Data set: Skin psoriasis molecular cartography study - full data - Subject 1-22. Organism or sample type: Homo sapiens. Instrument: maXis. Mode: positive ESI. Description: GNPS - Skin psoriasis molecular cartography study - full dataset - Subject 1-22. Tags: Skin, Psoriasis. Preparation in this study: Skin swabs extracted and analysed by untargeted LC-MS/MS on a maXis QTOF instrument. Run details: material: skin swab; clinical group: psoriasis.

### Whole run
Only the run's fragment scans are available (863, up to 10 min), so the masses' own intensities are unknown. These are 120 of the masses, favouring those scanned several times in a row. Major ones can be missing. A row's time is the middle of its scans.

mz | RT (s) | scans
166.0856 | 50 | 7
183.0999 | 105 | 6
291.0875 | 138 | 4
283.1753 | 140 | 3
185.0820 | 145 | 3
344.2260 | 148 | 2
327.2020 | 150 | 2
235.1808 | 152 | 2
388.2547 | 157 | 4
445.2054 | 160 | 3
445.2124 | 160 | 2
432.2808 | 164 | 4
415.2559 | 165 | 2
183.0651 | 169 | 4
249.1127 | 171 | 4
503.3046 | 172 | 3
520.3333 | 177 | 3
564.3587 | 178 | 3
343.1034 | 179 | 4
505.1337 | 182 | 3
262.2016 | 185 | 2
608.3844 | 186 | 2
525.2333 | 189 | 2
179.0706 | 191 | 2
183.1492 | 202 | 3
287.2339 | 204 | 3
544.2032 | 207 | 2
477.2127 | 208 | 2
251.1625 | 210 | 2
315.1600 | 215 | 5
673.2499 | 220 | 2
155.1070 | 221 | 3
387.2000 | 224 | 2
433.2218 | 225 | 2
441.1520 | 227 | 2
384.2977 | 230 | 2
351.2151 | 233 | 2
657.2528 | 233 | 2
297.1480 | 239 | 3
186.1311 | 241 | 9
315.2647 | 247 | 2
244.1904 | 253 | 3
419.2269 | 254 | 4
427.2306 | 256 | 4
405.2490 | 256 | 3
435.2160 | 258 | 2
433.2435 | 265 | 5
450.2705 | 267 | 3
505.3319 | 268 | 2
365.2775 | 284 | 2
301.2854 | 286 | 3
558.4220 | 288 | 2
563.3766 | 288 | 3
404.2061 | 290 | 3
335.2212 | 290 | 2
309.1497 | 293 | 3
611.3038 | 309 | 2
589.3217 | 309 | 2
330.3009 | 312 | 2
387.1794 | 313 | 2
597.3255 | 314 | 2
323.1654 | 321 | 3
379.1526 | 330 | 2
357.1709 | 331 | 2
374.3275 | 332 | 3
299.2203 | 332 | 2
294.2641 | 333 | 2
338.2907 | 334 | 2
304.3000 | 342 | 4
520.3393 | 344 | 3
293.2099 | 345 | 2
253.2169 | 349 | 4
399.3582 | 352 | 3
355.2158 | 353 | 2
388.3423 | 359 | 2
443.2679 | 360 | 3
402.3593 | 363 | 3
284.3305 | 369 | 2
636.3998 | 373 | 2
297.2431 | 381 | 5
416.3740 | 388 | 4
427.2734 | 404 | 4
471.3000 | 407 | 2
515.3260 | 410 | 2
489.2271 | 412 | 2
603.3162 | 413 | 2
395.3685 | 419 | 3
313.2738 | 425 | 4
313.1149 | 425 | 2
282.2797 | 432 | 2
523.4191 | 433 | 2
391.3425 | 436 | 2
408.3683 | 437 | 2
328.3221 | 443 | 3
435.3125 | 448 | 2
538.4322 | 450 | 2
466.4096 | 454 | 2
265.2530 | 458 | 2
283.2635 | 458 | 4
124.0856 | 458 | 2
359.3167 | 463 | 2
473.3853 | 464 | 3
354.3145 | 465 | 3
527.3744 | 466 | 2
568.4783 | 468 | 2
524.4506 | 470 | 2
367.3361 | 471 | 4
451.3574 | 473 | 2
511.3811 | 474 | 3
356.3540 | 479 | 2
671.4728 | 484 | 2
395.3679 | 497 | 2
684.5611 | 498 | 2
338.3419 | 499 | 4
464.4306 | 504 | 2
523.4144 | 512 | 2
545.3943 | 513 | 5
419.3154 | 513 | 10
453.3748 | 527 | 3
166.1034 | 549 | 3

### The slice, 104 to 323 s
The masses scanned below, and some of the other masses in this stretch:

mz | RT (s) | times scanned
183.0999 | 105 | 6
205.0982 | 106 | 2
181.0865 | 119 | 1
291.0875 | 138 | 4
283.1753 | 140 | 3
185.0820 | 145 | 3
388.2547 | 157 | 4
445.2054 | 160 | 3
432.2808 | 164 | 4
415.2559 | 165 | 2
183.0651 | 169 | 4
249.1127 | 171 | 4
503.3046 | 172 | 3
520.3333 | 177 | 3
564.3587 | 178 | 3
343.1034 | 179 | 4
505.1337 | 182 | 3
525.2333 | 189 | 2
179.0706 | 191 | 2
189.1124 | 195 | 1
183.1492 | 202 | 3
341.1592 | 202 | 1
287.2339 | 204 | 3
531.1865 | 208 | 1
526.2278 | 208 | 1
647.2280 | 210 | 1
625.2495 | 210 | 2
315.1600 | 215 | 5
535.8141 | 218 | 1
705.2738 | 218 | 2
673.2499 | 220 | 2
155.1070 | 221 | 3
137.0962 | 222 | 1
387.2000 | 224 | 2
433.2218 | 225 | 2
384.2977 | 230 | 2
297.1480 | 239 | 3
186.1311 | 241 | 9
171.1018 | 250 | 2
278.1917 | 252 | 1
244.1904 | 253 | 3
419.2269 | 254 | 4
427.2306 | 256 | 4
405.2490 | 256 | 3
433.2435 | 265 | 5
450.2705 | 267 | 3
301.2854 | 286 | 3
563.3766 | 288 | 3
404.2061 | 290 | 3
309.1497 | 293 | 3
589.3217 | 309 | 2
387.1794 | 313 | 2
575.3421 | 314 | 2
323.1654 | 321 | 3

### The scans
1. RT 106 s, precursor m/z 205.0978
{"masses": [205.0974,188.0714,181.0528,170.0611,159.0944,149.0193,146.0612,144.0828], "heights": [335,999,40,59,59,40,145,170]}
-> [M+H]+ of Tryptophan (C11H12N2O2); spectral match. NC(Cc1c[nH]c2ccccc12)C(=O)O Alternative with the same formula: O=C(O)CNCc1c[nH]c2ccccc12.
Peaks: 205.0974: C11H13N2O2+ precursor; 188.0714: C11H10NO2+ (NH3 lost); 170.0611: C11H8NO+ (H2O + NH3 lost)

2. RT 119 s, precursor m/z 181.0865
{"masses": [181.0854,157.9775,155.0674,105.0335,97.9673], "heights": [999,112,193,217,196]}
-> Best ion formula, uncertain: C10H13O3+.

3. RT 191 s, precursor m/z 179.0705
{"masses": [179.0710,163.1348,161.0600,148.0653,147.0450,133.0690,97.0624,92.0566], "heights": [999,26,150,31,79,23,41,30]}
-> C10H11O3+; most likely C10H10O3 as [M+H]+. No structure assigned. Estimated probability 0.97.
Peaks: 179.0710: C10H11O3+ precursor; 161.0600: C10H9O2+ (H2O lost); 147.0450: C9H7O2+ (CH4O lost)
Chance of each structure for C10H10O3 [M+H]+: 4-Methoxycinnamic acid, COc1ccc(C=CC(=O)O)cc1 35%; Coniferyl aldehyde, COc1cc(C=CC=O)ccc1O 8%; 3-Methoxycinnamic acid, COc1cccc(C=CC(=O)O)c1 5%; other 52%

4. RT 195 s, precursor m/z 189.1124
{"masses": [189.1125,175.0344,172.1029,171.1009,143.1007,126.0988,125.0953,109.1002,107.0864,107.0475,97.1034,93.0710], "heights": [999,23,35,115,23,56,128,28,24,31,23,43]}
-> C9H17O4+; most likely C9H16O4 as [M+H]+. No structure assigned. Estimated probability 0.93.
Peaks: 189.1125: C9H17O4+ precursor; 171.1009: C9H15O3+ (H2O lost); 125.0953: C8H13O+ (CH2O2 + H2O lost); 109.1002: C8H13+ (CH4O4 lost); 107.0864: C8H11+; 93.0710: C7H9+
Chance of each structure for C9H16O4 [M+H]+: Azelaic acid, O=C(O)CCCCCCCC(=O)O 38%; other 62%

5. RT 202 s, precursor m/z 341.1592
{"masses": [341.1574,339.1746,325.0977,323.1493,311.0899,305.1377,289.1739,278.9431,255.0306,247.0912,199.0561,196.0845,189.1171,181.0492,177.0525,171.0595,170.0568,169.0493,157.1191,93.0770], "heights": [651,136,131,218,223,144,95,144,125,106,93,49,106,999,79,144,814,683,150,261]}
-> Neutral losses: H2O to 323.1493, 2 H2O to 305.1377. No confident formula. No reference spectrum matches.

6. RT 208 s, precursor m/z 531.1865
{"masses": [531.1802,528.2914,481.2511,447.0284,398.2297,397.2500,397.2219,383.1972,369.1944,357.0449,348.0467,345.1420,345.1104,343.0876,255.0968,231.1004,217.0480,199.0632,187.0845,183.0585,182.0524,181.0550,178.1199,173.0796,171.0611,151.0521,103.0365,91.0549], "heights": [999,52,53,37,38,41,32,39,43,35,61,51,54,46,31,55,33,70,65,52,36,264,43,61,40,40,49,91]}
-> The ion is C25H32NaO11+. This ion alone may not settle the call.

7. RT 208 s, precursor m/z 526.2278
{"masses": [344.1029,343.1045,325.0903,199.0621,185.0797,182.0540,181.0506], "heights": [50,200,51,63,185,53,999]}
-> C25H36NO11+; most likely C25H32O11 as [M+NH4]+. No structure assigned. Estimated probability 0.96. Class: Tannins.
Peaks: 343.1045: C15H19O9+ (C10H17NO2 lost); 325.0903: C15H17O8+; 185.0797: C9H13O4+; 181.0506: C9H9O4+
Chance of each structure for C25H32O11 [M+NH4]+: COc1cc(C(=O)OCC2OC(Oc3cc(C)c(O)cc3C(C)C)C(O)C(O)C2O)cc(OC)c1O (in silico) 11%; COc1cc(C(=O)OCC2OC(OC(C)CCc3ccc(O)cc3)C(O)C(O)C2O)cc(OC)c1O (in silico) 3%; other 86%

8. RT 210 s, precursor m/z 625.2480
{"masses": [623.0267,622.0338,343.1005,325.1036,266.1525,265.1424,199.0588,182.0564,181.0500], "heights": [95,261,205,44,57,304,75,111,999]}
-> [M+H]+ of C30H40O14; a weak lead is COc1cc(C(=O)OCC2OC(OC3CC4(C)COC(C)(C3)C4(O)C=CC(C)=CC(=O)O)C(O)C(O)C2O)cc(OC)c1O or something close to it. Estimated probability 0.65.
Peaks: 343.1005: C15H19O9+; 265.1424: C15H21O4+; 199.0588: C9H11O5+; 181.0500: C9H9O4+

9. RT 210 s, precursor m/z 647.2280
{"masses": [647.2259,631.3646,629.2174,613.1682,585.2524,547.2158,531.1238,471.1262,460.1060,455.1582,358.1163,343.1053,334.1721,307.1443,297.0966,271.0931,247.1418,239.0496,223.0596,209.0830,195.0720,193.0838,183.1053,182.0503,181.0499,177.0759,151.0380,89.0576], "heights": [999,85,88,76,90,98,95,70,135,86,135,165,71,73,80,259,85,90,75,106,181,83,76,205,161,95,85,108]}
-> Elutes with scan 8, and the two masses fit one molecule, C30H40O14, as [M+H]+ there and [M+Na]+ here. [M+Na]+ of C30H40O14; a weak lead is COc1cc(C(=O)OCC2OC(OC3CC4(C)COC(C)(C3)C4(O)C=CC(C)=CC(=O)O)C(O)C(O)C2O)cc(OC)c1O or something close to it. This ion alone may not settle the call. Estimated probability 0.62.
Peaks: 647.2259: C30H40NaO14+ precursor; 629.2174: C30H38NaO13+ (H2O lost); 471.1262: C22H24NaO10+ (C8H16O4 lost); 334.1721: C26H22+•; 297.0966: C14H17O7+; 271.0931: C14H16NaO4+; 223.0596: C11H11O5+; 193.0838: C9H14NaO3+; 181.0499: C9H9O4+; 177.0759: C7H13O5+; 151.0380: C8H7O3+

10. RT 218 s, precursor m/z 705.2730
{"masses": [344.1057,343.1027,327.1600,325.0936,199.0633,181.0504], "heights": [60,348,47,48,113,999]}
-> The ion is C35H45O15+. Estimated probability 1.00.
Peaks: 343.1027: C15H19O9+; 327.1600: C20H23O4+; 325.0936: C15H17O8+; 181.0504: C9H9O4+

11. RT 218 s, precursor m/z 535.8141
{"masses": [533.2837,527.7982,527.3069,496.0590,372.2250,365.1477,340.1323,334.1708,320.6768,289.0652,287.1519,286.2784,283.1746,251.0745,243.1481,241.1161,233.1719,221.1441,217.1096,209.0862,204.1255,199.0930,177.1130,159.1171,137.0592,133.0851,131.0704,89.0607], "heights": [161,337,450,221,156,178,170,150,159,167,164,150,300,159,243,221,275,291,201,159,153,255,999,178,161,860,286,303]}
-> Low-mass fragments fit 159.1171 C12H15+, 89.0607 C4H9O2+. Commonly read as 89.0607 (polyethylene glycol unit), though other structures fit. No confident formula. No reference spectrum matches.

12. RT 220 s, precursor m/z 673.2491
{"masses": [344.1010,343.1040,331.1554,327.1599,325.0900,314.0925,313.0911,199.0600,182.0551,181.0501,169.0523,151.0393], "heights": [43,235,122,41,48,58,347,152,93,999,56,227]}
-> The ion is C34H41O14+. Estimated probability 0.93. Class: Tannins.
Peaks: 343.1040: C15H19O9+; 331.1554: C19H23O5+; 327.1599: C20H23O4+; 325.0900: C15H17O8+; 313.0911: C14H17O8+; 199.0600: C9H11O5+; 181.0501: C9H9O4+; 151.0393: C8H7O3+

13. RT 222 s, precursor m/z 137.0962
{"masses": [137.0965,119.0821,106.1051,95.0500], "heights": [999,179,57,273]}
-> C9H13O+; most likely C9H12O as [M+H]+. No structure assigned. Estimated probability 0.78.
Peaks: 137.0965: C9H13O+ precursor; 95.0500: C6H7O+ (C3H6 lost)
Chance of each structure for C9H12O [M+H]+: 1-Phenyl-1-propanol, CCC(O)c1ccccc1 34%; 7,7-dimethylbicyclo[3.1.1]hept-2-en-6-one, CC1(C)C2C=CCC1C2=O 4%; other 62%

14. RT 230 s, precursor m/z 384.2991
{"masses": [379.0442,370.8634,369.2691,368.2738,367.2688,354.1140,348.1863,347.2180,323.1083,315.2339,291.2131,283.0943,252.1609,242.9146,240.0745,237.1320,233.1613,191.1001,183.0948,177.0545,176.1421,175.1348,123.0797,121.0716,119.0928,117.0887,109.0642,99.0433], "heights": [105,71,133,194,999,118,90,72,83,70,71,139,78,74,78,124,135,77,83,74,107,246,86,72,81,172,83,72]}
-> No confident formula. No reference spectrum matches.

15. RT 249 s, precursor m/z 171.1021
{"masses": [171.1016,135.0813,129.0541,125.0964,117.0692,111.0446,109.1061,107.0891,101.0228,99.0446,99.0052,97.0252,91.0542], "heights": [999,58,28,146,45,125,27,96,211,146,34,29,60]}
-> C9H15O3+; most likely C9H14O3 as [M+H]+. No structure assigned. Estimated probability 0.91.
Peaks: 171.1016: C9H15O3+ precursor; 135.0813: C9H11O+ (2 H2O lost); 129.0541: C6H9O3+ (C3H6 lost); 125.0964: C8H13O+ (CH2O2 lost); 117.0692: C9H9+ (3 H2O lost); 111.0446: C6H7O2+ (C3H8O lost); 101.0228: C4H5O3+ (C5H10 lost); 99.0446: C5H7O2+ (C4H8O lost); 91.0542: C7H7+

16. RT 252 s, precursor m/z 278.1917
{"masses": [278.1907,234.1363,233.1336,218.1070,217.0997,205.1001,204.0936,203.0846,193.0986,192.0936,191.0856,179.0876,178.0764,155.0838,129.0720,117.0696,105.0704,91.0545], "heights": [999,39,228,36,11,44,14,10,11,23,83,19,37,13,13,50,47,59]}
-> The ion is C20H24N+. Estimated probability 1.00. Class: Dibenzocycloheptenes.
Peaks: 278.1907: C20H24N+ precursor; 233.1336: C18H17+ (C2H7N lost); 205.1001: C16H13+ (C4H11N lost); 192.0936: C15H12+•; 191.0856: C15H11+ (C5H13N lost); 178.0764: C14H10+•; 117.0696: C9H9+ (C11H15N lost); 105.0704: C8H9+ (C12H15N lost); 91.0545: C7H7+ (C13H17N lost)

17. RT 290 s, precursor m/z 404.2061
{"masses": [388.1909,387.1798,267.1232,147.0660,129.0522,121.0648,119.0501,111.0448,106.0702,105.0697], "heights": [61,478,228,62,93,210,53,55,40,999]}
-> C22H30NO6+; most likely C22H26O6 as [M+NH4]+. No structure assigned. Estimated probability 0.95.
Peaks: 387.1798: C22H27O6+ (NH3 lost); 267.1232: C14H19O5+ (C8H11NO lost); 147.0660: C6H11O4+; 121.0648: C8H9O+; 119.0501: C8H7O+; 111.0448: C6H7O2+; 105.0697: C8H9+
Chance of each structure for C22H26O6 [M+NH4]+: Cc1ccc(C2OC3COC(c4ccc(C)cc4)OC3C(C(O)CO)O2)cc1 47%; Cc1cccc(C2OC3COC(c4cccc(C)c4)OC3C(C(O)CO)O2)c1 6%; Cc1ccccc1C1OC2COC(c3ccccc3C)OC2C(C(O)CO)O1 5%; Cc1ccc(C2OCC(C3OC(c4ccc(C)cc4)OC3C(O)CO)O2)cc1 4%; other 38%

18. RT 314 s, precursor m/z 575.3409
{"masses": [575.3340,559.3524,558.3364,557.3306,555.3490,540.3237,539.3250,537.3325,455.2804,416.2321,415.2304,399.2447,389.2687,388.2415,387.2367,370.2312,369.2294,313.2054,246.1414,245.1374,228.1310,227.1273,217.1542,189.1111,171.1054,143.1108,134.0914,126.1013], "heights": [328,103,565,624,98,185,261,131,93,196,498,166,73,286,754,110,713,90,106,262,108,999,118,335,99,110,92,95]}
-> C29H51O11+; most likely C29H50O11 as [M+H]+. No structure assigned. Estimated probability 0.92. Class: Glycerolipids.
Peaks: 558.3364: C29H50O10+•; 557.3306: C29H49O10+ (H2O lost); 539.3250: C29H47O9+ (2 H2O lost); 455.2804: C28H39O5+; 415.2304: C21H35O8+ (C8H16O3 lost); 387.2367: C20H35O7+ (C9H16O4 lost); 369.2294: C20H33O6+; 245.1374: C12H21O5+; 227.1273: C12H19O4+; 189.1111: C9H17O4+

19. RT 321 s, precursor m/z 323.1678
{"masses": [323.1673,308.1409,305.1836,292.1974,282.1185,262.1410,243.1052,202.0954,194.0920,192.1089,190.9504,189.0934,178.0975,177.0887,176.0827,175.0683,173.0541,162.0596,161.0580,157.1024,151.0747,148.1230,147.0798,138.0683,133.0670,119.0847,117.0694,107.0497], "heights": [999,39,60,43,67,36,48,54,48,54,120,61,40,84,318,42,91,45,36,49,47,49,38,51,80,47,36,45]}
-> Low-mass fragments fit 117.0694 C9H9+, 107.0497 C7H7O+. No confident formula. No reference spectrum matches.

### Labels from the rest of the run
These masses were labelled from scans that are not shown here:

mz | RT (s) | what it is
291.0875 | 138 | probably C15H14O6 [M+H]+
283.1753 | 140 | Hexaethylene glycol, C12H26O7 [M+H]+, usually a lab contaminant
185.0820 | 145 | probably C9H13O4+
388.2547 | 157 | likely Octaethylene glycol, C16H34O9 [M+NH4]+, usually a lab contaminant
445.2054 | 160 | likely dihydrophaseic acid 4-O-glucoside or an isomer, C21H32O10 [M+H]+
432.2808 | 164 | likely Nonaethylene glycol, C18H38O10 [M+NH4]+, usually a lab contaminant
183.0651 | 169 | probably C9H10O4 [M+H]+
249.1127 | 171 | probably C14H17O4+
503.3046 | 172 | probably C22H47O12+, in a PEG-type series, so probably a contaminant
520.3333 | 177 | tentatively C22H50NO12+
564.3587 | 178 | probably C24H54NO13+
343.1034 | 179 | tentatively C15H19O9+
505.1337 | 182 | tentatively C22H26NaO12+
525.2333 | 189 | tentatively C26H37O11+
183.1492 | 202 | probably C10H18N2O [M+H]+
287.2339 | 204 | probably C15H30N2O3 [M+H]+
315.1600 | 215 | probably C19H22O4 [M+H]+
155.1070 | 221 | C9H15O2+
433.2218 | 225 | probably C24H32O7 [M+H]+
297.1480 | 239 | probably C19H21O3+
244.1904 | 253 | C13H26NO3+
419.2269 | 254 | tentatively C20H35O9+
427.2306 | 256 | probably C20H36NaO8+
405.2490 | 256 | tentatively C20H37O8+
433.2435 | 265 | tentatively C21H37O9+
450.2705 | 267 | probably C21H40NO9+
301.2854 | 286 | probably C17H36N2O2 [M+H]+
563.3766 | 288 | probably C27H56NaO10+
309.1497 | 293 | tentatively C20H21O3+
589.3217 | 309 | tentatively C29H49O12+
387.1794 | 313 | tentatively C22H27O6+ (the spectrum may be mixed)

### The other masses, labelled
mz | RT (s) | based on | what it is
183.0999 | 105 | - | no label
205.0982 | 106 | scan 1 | putatively Tryptophan or an isomer, C11H12N2O2 [M+H]+
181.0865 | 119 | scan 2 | tentatively C10H13O3+
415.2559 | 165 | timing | probably [M+H]+ of the molecule that gives 432.2808 (likely Nonaethylene glycol), usually a lab contaminant
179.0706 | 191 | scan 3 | probably C10H10O3 [M+H]+
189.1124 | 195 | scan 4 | probably C9H16O4 [M+H]+
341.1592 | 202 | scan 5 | no label
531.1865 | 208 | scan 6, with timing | probably [M+Na]+ of the molecule that gives 526.2278 (C25H32O11)
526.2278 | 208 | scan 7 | probably C25H32O11 [M+NH4]+
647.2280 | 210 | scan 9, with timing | probably [M+Na]+ of the molecule that gives 625.2495 (C30H40O14)
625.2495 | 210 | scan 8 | tentatively COc1cc(C(=O)OCC2OC(OC3CC4(C)COC(C)(C3)C4(O)C=CC(C)=CC(=O)O)C(O)C(O)C2O)cc(OC)c1O or an isomer, C30H40O14 [M+H]+
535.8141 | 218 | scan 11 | no label
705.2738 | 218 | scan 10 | C35H45O15+
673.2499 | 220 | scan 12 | C34H41O14+
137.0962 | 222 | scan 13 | probably C9H12O [M+H]+
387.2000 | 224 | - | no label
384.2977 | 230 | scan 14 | no label
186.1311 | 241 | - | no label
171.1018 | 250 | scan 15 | probably C9H14O3 [M+H]+
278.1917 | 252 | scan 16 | C20H24N+
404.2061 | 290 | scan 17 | probably C22H26O6 [M+NH4]+
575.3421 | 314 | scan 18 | probably C29H50O11 [M+H]+
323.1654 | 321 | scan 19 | no label

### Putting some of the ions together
- At 164 s, 2 masses probably come from one molecule, likely Nonaethylene glycol (C18H38O10), usually a lab contaminant: 432.2808 [M+NH4]+ and 415.2559 [M+H]+.
- At 208 s, 2 masses probably come from one molecule, C25H32O11: 526.2278 [M+NH4]+ and 531.1865 [M+Na]+.
- At 210 s, 2 masses probably come from one molecule, tentatively COc1cc(C(=O)OCC2OC(OC3CC4(C)COC(C)(C3)C4(O)C=CC(C)=CC(=O)O)C(O)C(O)C2O)cc(OC)c1O or an isomer (C30H40O14): 625.2495 [M+H]+ and 647.2280 [M+Na]+.